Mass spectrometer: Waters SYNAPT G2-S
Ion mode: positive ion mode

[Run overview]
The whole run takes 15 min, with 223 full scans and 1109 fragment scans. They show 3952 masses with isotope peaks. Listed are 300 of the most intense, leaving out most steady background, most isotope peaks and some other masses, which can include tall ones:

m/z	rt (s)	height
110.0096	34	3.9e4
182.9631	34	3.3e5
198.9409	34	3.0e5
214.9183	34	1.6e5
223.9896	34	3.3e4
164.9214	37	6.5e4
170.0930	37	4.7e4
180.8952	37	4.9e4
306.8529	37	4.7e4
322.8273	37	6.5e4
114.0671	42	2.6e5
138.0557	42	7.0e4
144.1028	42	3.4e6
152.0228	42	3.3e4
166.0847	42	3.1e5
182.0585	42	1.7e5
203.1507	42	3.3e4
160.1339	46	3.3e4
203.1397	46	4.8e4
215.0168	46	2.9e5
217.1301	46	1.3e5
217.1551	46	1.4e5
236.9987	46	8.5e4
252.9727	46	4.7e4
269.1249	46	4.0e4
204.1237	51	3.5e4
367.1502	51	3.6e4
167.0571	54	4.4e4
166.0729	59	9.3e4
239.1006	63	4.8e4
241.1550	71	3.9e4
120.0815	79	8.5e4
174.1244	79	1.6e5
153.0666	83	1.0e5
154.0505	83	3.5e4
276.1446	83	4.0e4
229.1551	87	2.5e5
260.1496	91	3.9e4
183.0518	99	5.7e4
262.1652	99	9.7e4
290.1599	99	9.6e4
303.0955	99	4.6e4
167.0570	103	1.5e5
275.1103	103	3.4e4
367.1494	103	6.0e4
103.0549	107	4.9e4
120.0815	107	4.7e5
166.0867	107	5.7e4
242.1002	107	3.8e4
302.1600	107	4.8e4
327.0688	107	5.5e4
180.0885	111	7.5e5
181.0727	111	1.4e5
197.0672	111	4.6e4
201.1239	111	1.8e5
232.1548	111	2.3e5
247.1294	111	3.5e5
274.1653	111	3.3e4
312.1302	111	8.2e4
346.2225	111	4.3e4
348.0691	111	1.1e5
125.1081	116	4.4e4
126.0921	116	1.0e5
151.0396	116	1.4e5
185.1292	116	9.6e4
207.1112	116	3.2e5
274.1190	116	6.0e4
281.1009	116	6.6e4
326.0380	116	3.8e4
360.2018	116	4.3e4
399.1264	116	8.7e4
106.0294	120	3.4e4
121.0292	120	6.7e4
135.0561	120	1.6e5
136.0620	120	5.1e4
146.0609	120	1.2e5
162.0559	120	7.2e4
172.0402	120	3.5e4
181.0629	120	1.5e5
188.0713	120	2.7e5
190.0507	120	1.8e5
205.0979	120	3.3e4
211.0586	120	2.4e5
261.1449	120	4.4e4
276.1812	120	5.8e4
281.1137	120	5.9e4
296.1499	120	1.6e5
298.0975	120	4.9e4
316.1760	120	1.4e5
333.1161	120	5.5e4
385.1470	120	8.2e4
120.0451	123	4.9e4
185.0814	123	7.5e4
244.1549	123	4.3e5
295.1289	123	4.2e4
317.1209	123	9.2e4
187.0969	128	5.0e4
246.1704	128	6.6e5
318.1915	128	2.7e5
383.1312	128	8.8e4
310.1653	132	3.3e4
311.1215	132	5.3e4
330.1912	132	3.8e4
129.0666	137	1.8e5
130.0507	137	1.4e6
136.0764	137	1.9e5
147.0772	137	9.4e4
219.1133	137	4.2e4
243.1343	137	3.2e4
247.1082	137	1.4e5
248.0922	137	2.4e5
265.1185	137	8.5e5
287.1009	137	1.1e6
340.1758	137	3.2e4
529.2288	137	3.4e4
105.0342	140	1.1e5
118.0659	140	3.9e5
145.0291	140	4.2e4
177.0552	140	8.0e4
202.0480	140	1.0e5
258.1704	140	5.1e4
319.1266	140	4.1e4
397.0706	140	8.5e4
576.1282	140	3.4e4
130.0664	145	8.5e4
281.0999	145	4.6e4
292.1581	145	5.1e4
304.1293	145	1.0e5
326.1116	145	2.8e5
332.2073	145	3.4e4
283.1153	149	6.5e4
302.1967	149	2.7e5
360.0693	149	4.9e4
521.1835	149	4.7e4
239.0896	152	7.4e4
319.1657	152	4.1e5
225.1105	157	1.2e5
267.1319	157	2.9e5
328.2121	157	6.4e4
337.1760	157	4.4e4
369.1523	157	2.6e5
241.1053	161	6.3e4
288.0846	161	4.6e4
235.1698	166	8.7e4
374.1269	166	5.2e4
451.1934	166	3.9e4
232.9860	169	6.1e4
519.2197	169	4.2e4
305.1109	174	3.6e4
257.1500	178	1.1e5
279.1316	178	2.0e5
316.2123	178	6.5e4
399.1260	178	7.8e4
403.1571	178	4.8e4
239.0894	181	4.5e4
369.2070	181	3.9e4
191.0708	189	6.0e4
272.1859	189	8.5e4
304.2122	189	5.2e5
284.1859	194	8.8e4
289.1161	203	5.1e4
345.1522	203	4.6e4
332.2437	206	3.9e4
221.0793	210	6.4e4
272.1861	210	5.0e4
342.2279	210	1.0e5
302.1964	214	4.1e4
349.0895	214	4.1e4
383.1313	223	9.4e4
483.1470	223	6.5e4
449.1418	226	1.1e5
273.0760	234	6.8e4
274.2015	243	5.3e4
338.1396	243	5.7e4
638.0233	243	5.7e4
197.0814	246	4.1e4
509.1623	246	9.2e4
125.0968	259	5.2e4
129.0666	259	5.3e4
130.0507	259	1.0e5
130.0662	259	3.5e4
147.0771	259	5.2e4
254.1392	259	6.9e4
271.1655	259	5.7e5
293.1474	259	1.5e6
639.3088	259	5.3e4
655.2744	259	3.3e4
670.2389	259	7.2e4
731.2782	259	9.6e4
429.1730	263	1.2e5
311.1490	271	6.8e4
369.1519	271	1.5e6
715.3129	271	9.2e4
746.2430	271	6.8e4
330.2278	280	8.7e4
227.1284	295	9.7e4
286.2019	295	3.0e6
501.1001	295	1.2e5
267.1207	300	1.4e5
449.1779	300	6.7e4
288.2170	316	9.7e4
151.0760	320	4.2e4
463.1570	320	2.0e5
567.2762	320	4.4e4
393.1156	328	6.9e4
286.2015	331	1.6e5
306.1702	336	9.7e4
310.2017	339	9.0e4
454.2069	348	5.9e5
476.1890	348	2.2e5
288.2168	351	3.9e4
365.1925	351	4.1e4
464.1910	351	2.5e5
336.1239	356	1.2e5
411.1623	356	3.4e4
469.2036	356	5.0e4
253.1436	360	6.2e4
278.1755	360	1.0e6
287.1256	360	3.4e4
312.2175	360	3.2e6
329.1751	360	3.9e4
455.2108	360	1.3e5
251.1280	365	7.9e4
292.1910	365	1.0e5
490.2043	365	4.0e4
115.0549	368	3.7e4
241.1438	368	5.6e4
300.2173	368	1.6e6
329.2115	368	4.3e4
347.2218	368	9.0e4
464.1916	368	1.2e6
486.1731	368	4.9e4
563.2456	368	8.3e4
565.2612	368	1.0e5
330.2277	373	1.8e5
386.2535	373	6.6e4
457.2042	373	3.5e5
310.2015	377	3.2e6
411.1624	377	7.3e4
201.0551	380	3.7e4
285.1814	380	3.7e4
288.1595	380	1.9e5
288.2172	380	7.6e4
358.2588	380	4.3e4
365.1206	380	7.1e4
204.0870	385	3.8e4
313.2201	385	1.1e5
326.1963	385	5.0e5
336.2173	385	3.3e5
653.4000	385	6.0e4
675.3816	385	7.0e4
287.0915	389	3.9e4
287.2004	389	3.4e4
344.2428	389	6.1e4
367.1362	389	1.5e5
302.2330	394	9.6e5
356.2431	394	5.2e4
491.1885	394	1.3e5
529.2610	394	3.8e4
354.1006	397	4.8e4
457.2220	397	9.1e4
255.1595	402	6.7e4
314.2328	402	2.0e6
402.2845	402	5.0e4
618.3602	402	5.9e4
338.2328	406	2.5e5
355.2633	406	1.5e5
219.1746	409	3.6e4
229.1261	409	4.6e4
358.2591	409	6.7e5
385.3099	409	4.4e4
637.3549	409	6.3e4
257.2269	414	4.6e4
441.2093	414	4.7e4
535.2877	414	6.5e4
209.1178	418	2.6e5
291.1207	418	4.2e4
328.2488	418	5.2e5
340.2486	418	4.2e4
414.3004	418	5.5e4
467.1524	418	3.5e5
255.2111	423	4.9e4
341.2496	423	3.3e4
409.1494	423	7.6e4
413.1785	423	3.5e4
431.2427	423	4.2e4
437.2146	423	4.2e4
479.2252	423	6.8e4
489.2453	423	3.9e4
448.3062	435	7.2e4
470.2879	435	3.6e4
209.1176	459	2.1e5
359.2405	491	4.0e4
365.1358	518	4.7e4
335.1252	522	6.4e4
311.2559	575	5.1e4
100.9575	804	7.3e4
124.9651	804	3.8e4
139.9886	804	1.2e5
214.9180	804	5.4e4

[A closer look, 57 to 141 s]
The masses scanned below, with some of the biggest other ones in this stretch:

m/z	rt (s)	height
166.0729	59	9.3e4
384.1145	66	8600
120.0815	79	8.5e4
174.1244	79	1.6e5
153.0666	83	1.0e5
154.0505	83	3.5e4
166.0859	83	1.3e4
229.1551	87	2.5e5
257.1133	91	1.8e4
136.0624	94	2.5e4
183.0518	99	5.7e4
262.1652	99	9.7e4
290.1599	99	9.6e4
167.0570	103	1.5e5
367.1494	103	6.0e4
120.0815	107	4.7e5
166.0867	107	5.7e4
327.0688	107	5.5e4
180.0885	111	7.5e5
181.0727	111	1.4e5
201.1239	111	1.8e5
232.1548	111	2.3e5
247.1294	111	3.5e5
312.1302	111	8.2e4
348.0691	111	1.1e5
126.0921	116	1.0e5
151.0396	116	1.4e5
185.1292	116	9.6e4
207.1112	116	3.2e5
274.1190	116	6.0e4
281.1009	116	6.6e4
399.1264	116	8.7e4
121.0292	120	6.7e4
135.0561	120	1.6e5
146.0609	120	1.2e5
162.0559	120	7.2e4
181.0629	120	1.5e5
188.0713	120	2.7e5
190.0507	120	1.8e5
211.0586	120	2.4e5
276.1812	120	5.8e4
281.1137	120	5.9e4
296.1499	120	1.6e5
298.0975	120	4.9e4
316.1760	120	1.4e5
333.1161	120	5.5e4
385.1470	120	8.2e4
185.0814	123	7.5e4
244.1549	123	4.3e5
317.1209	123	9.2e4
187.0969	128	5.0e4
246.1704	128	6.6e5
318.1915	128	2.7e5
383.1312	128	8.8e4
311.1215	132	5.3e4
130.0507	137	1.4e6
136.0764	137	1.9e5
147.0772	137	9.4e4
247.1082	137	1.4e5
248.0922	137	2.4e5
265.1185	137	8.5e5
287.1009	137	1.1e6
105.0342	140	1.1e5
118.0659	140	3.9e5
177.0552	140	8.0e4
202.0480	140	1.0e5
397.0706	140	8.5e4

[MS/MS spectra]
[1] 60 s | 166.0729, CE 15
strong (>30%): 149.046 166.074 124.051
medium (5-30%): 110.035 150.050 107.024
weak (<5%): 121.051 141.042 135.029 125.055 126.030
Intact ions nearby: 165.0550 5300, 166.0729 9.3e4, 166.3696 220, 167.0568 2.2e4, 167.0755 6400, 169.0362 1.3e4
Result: Ion C6H8N5O+, likely [M+H]+ of C6H7N5O; structure open. Likely class: Imidazopyrimidines.
Peak formulas, by exact mass: 166.074: C6H8N5O+ (precursor); 149.046: C6H5N4O+ loss of NH3; 124.051: C5H6N3O+ loss of CH2N2; 121.051: C5H5N4+ loss of CH3NO; 110.035: C4H4N3O+ loss of C2H4N2; 107.024: C5H3N2O+ loss of CH5N3
Structure candidates for C6H7N5O [M+H]+, most likely first: 1-Methylguanine, Cn1c(N)nc2nc[nH]c2c1=O (0.28); 7-MeG, Cn1cnc2nc(N)nc(O)c21 (0.06); 2-amino-9-methanidyl-1,9-dihydropurin-9-ium-6-one, [CH2-][NH+]1C=Nc2c1nc(N)[nH]c2=O (0.05); not listed (0.61)

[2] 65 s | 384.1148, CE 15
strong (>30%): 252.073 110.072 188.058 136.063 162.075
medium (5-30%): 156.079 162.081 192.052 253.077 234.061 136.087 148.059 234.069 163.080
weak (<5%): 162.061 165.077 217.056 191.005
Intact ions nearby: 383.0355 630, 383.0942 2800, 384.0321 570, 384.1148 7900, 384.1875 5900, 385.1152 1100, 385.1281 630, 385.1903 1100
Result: Tentative: S-N6-succinyladenosine (C14H17N5O8, [M+H]+), O=C(O)CC(Nc1ncnc2c1ncn2C1OC(CO)C(O)C1O)C(=O)O, or a close isomer.
Peak formulas, by exact mass: 252.073: C9H10N5O4+ loss of C5H8O4; 192.052: C7H6N5O2+ loss of C7H12O6; 136.063: C5H6N5+

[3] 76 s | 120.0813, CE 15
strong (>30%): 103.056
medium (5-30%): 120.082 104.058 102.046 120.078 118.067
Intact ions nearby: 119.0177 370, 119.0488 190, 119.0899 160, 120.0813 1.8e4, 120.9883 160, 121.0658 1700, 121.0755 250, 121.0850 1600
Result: The ion is C8H10N+. May be an in-source fragment.
Peak formulas, by exact mass: 120.082: C8H10N+ (precursor); 103.056: C8H7+ loss of NH3

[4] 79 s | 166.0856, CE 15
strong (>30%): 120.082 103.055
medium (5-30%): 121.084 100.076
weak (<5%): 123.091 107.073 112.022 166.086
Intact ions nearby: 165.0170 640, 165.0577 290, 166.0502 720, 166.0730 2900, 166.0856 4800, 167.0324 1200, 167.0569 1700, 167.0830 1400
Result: Best structure, with high confidence: Phenylalanine, NC(Cc1ccccc1)C(=O)O (C9H11NO2, [M+H]+). Likely class: Carboxylic acids and derivatives.
Peak formulas, by exact mass: 166.086: C9H12NO2+ (precursor); 120.082: C8H10N+ phenylalanine immonium; 103.055: C8H7+ loss of CH5NO2; 100.076: C5H10NO+ loss of C4H2O
Structure candidates for C9H11NO2 [M+H]+, most likely first: Phenylalanine, NC(Cc1ccccc1)C(=O)O (0.92); not listed (0.08)

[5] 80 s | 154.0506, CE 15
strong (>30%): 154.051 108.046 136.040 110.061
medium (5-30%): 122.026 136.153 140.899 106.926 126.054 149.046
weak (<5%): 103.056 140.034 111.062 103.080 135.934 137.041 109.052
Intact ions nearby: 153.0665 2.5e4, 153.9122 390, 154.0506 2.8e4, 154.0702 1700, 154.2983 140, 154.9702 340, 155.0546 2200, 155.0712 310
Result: Ion C7H8NO3+, likely [M+H]+ of C7H7NO3; structure open.
Peak formulas, by exact mass: 154.051: C7H8NO3+ (precursor); 140.034: C6H6NO3+ loss of CH2; 136.040: C7H6NO2+ loss of H2O; 126.054: C6H8NO2+ loss of CO; 110.061: C6H8NO+ loss of CO2; 108.046: C6H6NO+ loss of CH2O2
Structure candidates for C7H7NO3 [M+H]+, most likely first: 5-Aminosalicylic acid, Nc1ccc(O)c(C(=O)O)c1 (0.14); 2-Amino-5-hydroxybenzoic acid, Nc1ccc(O)cc1C(=O)O (0.03); not listed (0.83)

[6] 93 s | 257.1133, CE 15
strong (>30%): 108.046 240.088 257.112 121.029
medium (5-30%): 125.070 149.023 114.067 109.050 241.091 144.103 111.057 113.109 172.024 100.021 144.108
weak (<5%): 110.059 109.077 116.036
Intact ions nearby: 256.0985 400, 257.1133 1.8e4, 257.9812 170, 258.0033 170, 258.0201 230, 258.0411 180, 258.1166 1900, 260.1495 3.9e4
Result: Ion formula probably C11H17N2O5+.
Peak formulas, by exact mass: 257.112: C11H17N2O5+ (precursor); 240.088: C11H14NO5+ loss of NH3; 172.024: C6H6NO5+ loss of C5H11N; 149.023: C8H5O3+; 144.103: C7H14NO2+ loss of C4H3NO3; 125.070: C6H9N2O+ loss of C5H8O4; 121.029: C7H5O2+ loss of C4H12N2O3; 116.036: C4H6NO3+ loss of C7H11NO2; 113.109: C6H13N2+ loss of C5H4O5; 111.057: C5H7N2O+ loss of C6H10O4; 110.059: C6H8NO+ loss of C5H9NO4; 109.077: C6H9N2+ loss of C5H8O5; 108.046: C6H6NO+ loss of C5H11NO4
Structure candidates for C11H16N2O5 [M+H]+, most likely first: 1-(beta-Ribofuranosyl)-1,4-dihydronicotinamide, NC(=O)C1=CN(C2OC(CO)C(O)C2O)C=CC1 (0.44); NC(=O)C1=CN(C2OC(CO)C(O)C2O)CC=C1 (0.04); not listed (0.52)

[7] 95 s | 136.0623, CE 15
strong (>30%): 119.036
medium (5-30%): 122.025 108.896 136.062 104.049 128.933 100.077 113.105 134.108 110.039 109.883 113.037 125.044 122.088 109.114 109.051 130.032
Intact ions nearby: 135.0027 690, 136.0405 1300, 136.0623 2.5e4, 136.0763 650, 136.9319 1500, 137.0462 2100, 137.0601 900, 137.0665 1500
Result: The ion is C5H6N5+. May be an in-source fragment.
Peak formulas, by exact mass: 136.062: C5H6N5+ (precursor); 119.036: C5H3N4+ loss of NH3; 109.051: C4H5N4+ loss of HCN

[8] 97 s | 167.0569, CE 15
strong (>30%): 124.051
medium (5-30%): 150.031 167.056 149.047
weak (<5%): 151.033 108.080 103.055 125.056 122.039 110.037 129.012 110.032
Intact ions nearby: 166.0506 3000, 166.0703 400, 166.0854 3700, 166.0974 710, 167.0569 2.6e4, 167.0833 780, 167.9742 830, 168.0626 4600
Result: Ion C6H7N4O2+, likely [M+H]+ of C6H6N4O2; structure open.
Peak formulas, by exact mass: 167.056: C6H7N4O2+ (precursor); 150.031: C6H4N3O2+ loss of NH3; 149.047: C6H5N4O+ loss of H2O; 124.051: C5H6N3O+ loss of HNCO
Structure candidates for C6H6N4O2 [M+H]+, most likely first: 7-methylxanthine, Cn1cnc2nc(O)nc(O)c21 (0.12); Cn1c(O)nc(O)c2ncnc1-2 (in silico) (0.05); not listed (0.83)

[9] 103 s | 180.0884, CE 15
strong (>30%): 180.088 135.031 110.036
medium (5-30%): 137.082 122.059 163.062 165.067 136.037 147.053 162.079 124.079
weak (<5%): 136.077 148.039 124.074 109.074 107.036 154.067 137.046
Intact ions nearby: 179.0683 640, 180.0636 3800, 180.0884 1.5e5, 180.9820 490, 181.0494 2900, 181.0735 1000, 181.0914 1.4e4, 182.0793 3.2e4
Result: Ion C7H10N5O+, likely [M+H]+ of C7H9N5O; structure open.
Peak formulas, by exact mass: 180.088: C7H10N5O+ (precursor); 163.062: C7H7N4O+ loss of NH3; 137.082: C6H9N4+ loss of HNCO; 137.046: C5H5N4O+ loss of C2H5N; 135.031: C5H3N4O+ loss of C2H7N; 110.036: C4H4N3O+ loss of C3H6N2; 107.036: C4H3N4+ loss of C3H7NO
Structure candidates for C7H9N5O [M+H]+, most likely first: CN(C)c1nc2nc[nH]c2c(=O)[nH]1 (0.26); 8-(dimethylamino)-3,7-dihydropurin-2-one, CN(C)c1nc2[nH]c(=O)ncc2[nH]1 (0.03); not listed (0.71)

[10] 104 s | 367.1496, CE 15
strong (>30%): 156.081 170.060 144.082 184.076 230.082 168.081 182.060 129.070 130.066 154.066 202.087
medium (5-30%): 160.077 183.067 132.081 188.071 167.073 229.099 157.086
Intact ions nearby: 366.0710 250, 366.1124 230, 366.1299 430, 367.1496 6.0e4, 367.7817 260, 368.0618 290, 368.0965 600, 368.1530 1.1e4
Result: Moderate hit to 1-beta-D-Glucopyranosyl-L-tryptophan, NC(Cc1cn(C2OC(CO)C(O)C(O)C2O)c2ccccc12)C(=O)O; C17H22N2O7 as [M+H]+. The formula is firmer than the structure.
Peak formulas, by exact mass: 230.082: C13H12NO3+ loss of C4H11NO4; 229.099: C13H13N2O2+ loss of C4H10O5; 202.087: C12H12NO2+ loss of C5H11NO5; 188.071: C11H10NO2+ loss of C6H13NO5; 184.076: C12H10NO+ loss of C5H13NO6; 182.060: C12H8NO+; 170.060: C11H8NO+ loss of C6H15NO6; 168.081: C12H10N+ loss of C5H13NO7; 160.077: C10H10NO+; 156.081: C11H10N+; 144.082: C10H10N+; 132.081: C9H10N+; 130.066: C9H8N+; 129.070: C10H9+

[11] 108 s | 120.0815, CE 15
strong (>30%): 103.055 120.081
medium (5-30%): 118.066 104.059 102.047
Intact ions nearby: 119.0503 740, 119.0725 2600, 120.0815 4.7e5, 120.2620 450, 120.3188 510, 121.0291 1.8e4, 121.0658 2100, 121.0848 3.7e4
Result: The ion is C8H10N+.
Peak formulas, by exact mass: 120.081: C8H10N+ (precursor); 103.055: C8H7+ loss of NH3

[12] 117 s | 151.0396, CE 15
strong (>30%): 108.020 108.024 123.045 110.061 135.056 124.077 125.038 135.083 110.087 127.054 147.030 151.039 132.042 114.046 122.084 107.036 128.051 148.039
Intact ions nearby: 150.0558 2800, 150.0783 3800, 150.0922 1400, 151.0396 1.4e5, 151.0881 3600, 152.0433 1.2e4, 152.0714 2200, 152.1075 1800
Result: The ion is C8H7O3+. A better scan would help confirm this. Much of the strong signal is not assigned to this ion.

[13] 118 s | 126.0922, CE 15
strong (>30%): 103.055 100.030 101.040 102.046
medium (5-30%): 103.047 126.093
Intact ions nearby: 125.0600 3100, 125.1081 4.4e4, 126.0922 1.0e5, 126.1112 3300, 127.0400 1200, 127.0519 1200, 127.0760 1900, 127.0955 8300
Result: Ion formula probably C7H12NO+. A better scan would help confirm this. Much of the strong signal is not assigned to this ion.

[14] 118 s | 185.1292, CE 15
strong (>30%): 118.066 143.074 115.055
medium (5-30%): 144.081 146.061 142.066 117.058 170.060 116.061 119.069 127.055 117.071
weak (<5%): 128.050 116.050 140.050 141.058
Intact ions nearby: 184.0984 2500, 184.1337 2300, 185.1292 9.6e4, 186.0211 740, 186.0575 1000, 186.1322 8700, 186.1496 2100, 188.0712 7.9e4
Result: Ion formula probably C9H17N2O2+. Much of the strong signal is not assigned to this ion.

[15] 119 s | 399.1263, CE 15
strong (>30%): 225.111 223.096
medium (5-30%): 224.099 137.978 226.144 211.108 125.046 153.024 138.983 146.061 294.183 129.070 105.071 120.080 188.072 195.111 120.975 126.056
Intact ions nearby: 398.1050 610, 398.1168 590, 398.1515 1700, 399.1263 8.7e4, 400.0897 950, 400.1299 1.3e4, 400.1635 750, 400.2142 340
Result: Neutral losses: C6H8O6 to 223.096. By mass alone: 129.070 C10H9+, 105.071 C8H9+.

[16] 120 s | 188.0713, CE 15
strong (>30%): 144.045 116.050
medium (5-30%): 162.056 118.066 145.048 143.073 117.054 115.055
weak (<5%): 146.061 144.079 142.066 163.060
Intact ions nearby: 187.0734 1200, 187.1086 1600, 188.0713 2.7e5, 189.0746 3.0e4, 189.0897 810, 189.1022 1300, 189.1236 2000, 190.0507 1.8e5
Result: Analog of Methyl indole-3-carboxylate (COC(=O)c1c[nH]c2ccccc12); mass difference +12.0000, +C. Ion C11H10NO2+, neutral C11H9NO2. Treat the relationship as a lead only.
Peak formulas, by exact mass: 162.056: C9H8NO2+ loss of C2H2; 146.061: C9H8NO+ loss of C2H2O; 144.045: C9H6NO+ loss of C2H4O; 118.066: C8H8N+ loss of C3H2O2; 116.050: C8H6N+ loss of C3H4O2

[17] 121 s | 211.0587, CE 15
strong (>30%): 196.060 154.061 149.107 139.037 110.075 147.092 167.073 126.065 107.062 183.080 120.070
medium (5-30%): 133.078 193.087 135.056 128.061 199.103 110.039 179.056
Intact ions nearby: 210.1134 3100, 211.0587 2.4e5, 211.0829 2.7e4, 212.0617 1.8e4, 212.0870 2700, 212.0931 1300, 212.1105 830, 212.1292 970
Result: No confident match or formula.

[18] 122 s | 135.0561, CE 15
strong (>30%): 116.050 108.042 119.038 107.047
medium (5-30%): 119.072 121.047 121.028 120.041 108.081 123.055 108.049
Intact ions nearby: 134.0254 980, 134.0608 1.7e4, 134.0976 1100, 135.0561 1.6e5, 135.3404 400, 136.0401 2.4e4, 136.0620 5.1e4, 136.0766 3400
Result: No annotation.

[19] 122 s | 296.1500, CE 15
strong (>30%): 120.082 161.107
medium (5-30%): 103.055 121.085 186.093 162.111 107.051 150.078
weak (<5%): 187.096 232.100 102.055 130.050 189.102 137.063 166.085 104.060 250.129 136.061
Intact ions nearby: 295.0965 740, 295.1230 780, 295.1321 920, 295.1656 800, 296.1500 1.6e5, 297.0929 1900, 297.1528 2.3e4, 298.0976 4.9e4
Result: Ion formula probably C15H22NO5+.
Peak formulas, by exact mass: 186.093: C12H12NO+; 120.082: C8H10N+ loss of C7H12O5; 103.055: C8H7+ loss of C7H15NO5

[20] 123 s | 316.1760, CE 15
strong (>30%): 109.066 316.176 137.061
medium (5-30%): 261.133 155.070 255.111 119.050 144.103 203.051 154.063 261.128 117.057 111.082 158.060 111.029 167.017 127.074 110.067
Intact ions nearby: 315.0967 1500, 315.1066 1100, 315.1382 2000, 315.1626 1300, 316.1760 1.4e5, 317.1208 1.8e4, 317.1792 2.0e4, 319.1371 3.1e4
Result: A weak lead: CAR 8:2;O2, C15H25NO6, [M+H]+. A better scan would help confirm this.
Peak formulas, by exact mass: 316.176: C15H26NO6+ (precursor); 261.133: C12H21O6+ loss of C3H5N; 158.060: C10H8NO+; 155.070: C8H11O3+ loss of C7H15NO3; 144.103: C7H14NO2+ loss of C8H12O4; 137.061: C8H9O2+ loss of C7H17NO4; 119.050: C8H7O+; 111.082: C7H11O+; 111.029: C2H7O5+; 109.066: C7H9O+

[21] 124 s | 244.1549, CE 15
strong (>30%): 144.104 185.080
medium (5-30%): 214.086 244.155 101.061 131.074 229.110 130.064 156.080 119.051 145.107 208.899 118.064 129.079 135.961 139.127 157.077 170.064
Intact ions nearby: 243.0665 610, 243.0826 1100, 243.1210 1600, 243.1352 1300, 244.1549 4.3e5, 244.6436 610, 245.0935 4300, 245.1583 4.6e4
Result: Ion formula probably C12H22NO4+. Much of the strong signal is not assigned to this ion.

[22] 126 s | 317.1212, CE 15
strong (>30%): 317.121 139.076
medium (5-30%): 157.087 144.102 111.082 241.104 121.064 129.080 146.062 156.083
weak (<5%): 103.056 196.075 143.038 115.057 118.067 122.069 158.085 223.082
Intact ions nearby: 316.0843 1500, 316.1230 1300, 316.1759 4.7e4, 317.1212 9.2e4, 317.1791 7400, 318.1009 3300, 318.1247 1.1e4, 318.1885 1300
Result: By mass alone: 111.082 C7H11O+.

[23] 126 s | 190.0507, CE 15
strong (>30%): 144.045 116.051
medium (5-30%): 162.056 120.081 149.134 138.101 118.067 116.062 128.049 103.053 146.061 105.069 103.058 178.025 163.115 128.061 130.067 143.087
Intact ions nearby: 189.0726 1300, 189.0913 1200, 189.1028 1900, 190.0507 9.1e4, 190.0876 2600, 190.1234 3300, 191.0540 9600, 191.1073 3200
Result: Ion formula probably C10H8NO3+.
Peak formulas, by exact mass: 162.056: C9H8NO2+ loss of CO; 146.061: C9H8NO+ loss of CO2; 144.045: C9H6NO+ loss of CH2O2; 128.049: C9H6N+ loss of CH2O3; 118.067: C8H8N+ loss of C2O3; 116.051: C8H6N+ loss of C2H2O3; 103.053: C8H7+ loss of C2HNO3
Structure candidates for C10H7NO3 [M+H]+, most likely first: 3-Indoleglyoxylic acid, O=C(O)C(=O)c1c[nH]c2ccccc12 (0.10); 3-formyl-1H-indole-7-carboxylic Acid, O=Cc1c[nH]c2c(C(=O)O)cccc12 (0.06); 8-hydroxy-2-quinolinecarboxylic acid, O=C(O)c1ccc2cccc(O)c2n1 (0.05); Kynurenic acid, O=C(O)c1cc(=O)c2ccccc2[nH]1 (0.04); not listed (0.75)

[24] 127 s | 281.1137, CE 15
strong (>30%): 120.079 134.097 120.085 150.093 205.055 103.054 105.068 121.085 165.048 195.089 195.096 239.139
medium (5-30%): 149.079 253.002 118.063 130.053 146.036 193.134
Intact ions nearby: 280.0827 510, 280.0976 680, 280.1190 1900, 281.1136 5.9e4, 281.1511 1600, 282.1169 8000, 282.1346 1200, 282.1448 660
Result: Ion formula probably C13H17N2O5+. A better scan would help confirm this. Much of the strong signal is not assigned to this ion.

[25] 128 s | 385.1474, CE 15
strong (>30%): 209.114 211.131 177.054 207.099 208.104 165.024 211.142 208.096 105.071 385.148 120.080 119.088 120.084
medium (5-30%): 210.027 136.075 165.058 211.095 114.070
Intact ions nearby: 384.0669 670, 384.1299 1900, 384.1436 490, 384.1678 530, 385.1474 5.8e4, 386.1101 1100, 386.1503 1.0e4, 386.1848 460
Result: Neutral losses: C6H8O6 to 209.114. By mass alone: 105.071 C8H9+.

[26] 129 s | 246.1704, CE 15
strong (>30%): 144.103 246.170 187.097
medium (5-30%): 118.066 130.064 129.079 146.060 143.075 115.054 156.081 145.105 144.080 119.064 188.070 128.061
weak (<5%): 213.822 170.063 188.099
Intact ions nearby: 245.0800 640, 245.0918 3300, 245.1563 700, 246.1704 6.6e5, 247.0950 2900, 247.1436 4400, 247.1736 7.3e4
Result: The ion is C12H24NO4+. Likely class: Fatty Acyls.
Peak formulas, by exact mass: 246.170: C12H24NO4+ (precursor); 187.097: C9H15O4+ loss of C3H9N; 144.103: C7H14NO2+ loss of C5H10O2; 144.080: C10H10N+; 130.064: C9H8N+; 118.066: C8H8N+; 115.054: C9H7+

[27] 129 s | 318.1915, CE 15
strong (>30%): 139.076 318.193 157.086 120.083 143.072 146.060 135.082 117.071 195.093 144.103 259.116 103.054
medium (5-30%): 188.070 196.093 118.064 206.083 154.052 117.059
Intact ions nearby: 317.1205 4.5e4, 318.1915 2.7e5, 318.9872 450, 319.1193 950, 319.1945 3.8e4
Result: Probably CAR 8:1;O2, C15H27NO6, as [M+H]+. A better scan would help confirm this.
Peak formulas, by exact mass: 318.193: C15H28NO6+ (precursor); 259.116: C12H19O6+ loss of C3H9N; 157.086: C8H13O3+ loss of C7H15NO3; 146.060: C9H8NO+; 144.103: C7H14NO2+ loss of C8H14O4; 139.076: C8H11O2+ loss of C7H17NO4; 135.082: C9H11O+; 118.064: C8H8N+; 117.071: C9H9+; 103.054: C8H7+

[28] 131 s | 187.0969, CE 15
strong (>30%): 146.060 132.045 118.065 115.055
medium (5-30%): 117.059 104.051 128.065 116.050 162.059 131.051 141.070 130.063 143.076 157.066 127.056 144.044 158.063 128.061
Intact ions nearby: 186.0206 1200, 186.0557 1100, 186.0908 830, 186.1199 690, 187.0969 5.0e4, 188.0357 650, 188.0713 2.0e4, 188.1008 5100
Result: Elutes with scan 26, which has this ion among its fragments, so it may be a piece broken off in the ion source. Going by this scan only: Ion formula probably C9H15O4+. May be an in-source fragment. Much of the strong signal is not assigned to this ion.

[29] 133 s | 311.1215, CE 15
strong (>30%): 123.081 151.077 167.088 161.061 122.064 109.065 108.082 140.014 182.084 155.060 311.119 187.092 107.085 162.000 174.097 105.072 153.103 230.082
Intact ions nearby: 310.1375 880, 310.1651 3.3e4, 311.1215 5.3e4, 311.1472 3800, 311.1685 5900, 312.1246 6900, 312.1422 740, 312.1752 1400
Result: The ion is C12H20N2NaO6+. This ion alone may not settle the call.

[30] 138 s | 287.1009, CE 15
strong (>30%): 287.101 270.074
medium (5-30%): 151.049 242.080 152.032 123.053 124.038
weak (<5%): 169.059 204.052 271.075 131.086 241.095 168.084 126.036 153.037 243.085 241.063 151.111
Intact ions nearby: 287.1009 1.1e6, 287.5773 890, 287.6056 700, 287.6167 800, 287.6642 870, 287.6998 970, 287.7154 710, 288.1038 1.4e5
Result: Best structure, with high confidence: Phenylacetylglutamine, NC(=O)CCC(NC(=O)Cc1ccccc1)C(=O)O (C13H16N2O4, [M+Na]+). Likely class: Carboxylic acids and derivatives.
Peak formulas, by exact mass: 287.101: C13H16N2NaO4+ (precursor); 270.074: C13H13NNaO4+ loss of NH3; 242.080: C12H13NNaO3+ loss of CH3NO; 241.095: C12H14N2NaO2+ loss of CH2O2; 169.059: C5H10N2NaO3+ loss of C8H6O; 152.032: C5H7NNaO3+ loss of C8H9NO; 151.111: C10H15O+ loss of C3HN2NaO3; 151.049: C5H8N2NaO2+ loss of C8H8O2; 131.086: C10H11+ loss of C3H5N2NaO4; 124.038: C4H7NNaO2+ loss of C9H9NO2; 123.053: C4H8N2NaO+ loss of C9H8O3
Structure candidates for C13H16N2O4 [M+Na]+, most likely first: Phenylacetylglutamine, NC(=O)CCC(NC(=O)Cc1ccccc1)C(=O)O (0.90); not listed (0.10)

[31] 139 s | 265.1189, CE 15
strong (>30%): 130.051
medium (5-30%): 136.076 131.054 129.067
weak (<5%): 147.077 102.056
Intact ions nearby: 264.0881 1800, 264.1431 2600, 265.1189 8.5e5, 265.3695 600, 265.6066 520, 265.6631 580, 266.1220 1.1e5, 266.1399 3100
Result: Appears at about the same time as scan 30, and the two masses fit one molecule, C13H16N2O4, as [M+Na]+ there and [M+H]+ here. Best structure, with high confidence: Phenylacetylglutamine, NC(=O)CCC(NC(=O)Cc1ccccc1)C(=O)O (C13H16N2O4, [M+H]+). Likely class: Carboxylic acids and derivatives.
Peak formulas, by exact mass: 136.076: C8H10NO+ (piece *NC(=O)Cc1ccccc1); 130.051: C5H8NO3+ (piece *C(CCC(N)=O)C(=O)O); 129.067: C5H9N2O2+ loss of C8H8O2
Structure candidates for C13H16N2O4 [M+H]+, most likely first: Phenylacetylglutamine, NC(=O)CCC(NC(=O)Cc1ccccc1)C(=O)O (0.94); not listed (0.06)

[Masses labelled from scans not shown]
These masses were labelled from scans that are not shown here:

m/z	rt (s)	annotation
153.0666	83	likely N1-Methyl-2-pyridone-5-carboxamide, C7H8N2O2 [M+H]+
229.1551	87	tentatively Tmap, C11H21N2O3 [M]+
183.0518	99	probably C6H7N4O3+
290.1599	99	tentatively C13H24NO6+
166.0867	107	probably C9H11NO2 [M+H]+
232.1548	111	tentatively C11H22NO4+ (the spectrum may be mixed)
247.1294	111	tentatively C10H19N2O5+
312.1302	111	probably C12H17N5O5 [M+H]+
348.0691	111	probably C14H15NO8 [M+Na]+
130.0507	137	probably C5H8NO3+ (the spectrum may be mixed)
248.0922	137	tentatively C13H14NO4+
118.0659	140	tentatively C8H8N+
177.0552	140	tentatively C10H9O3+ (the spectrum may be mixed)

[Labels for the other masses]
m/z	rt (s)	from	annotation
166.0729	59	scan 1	probably C6H7N5O [M+H]+
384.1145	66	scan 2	tentatively S-N6-succinyladenosine or an isomer, C14H17N5O8 [M+H]+
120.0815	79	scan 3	C8H10N+
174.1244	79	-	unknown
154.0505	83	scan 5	probably C7H7NO3 [M+H]+
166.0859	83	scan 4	Phenylalanine, C9H11NO2 [M+H]+
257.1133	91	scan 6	tentatively C11H17N2O5+
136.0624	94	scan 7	C5H6N5+
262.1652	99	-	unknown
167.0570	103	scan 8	probably C6H6N4O2 [M+H]+
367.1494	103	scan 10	tentatively 1-beta-D-Glucopyranosyl-L-tryptophan or an isomer, C17H22N2O7 [M+H]+
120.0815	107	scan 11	C8H10N+
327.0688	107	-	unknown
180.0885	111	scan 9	probably C7H9N5O [M+H]+
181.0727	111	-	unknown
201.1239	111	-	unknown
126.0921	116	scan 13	tentatively C7H12NO+ (the spectrum may be mixed)
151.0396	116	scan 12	probably C8H7O3+ (the spectrum may be mixed)
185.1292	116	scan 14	tentatively C9H17N2O2+ (the spectrum may be mixed)
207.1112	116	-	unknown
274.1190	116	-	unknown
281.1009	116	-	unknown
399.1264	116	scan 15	unknown
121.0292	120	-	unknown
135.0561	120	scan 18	unknown
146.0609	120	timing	probably an in-source fragment of the molecule that gives 190.0507 (tentatively C10H8NO3+)
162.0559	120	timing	probably an in-source fragment of the molecule that gives 188.0713 (C11H10NO2+)
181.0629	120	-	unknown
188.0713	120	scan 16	C11H10NO2+
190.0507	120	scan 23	tentatively C10H8NO3+
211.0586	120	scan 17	unknown
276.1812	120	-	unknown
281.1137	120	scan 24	tentatively C13H17N2O5+ (the spectrum may be mixed)
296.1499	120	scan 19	tentatively C15H22NO5+
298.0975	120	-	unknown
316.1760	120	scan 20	tentatively CAR 8:2;O2, C15H25NO6 [M+H]+
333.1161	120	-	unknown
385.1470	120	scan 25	unknown
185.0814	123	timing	probably an in-source fragment of the molecule that gives 244.1549 (tentatively C12H22NO4+)
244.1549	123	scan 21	tentatively C12H22NO4+ (the spectrum may be mixed)
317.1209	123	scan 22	unknown
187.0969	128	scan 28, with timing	C9H15O4+, probably an in-source fragment of the molecule that gives 246.1704 (C12H24NO4+)
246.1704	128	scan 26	C12H24NO4+
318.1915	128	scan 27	likely CAR 8:1;O2, C15H27NO6 [M+H]+
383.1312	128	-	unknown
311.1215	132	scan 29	probably C12H20N2NaO6+
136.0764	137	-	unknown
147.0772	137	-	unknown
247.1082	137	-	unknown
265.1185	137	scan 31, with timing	probably [M+H]+ of the molecule that gives 287.1009 (Phenylacetylglutamine)
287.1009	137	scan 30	Phenylacetylglutamine, C13H16N2O4 [M+Na]+
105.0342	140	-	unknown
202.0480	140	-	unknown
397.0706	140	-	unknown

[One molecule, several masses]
- At 137 s, 2 masses probably come from one molecule, Phenylacetylglutamine (C13H16N2O4): 287.1009 [M+Na]+ and 265.1185 [M+H]+.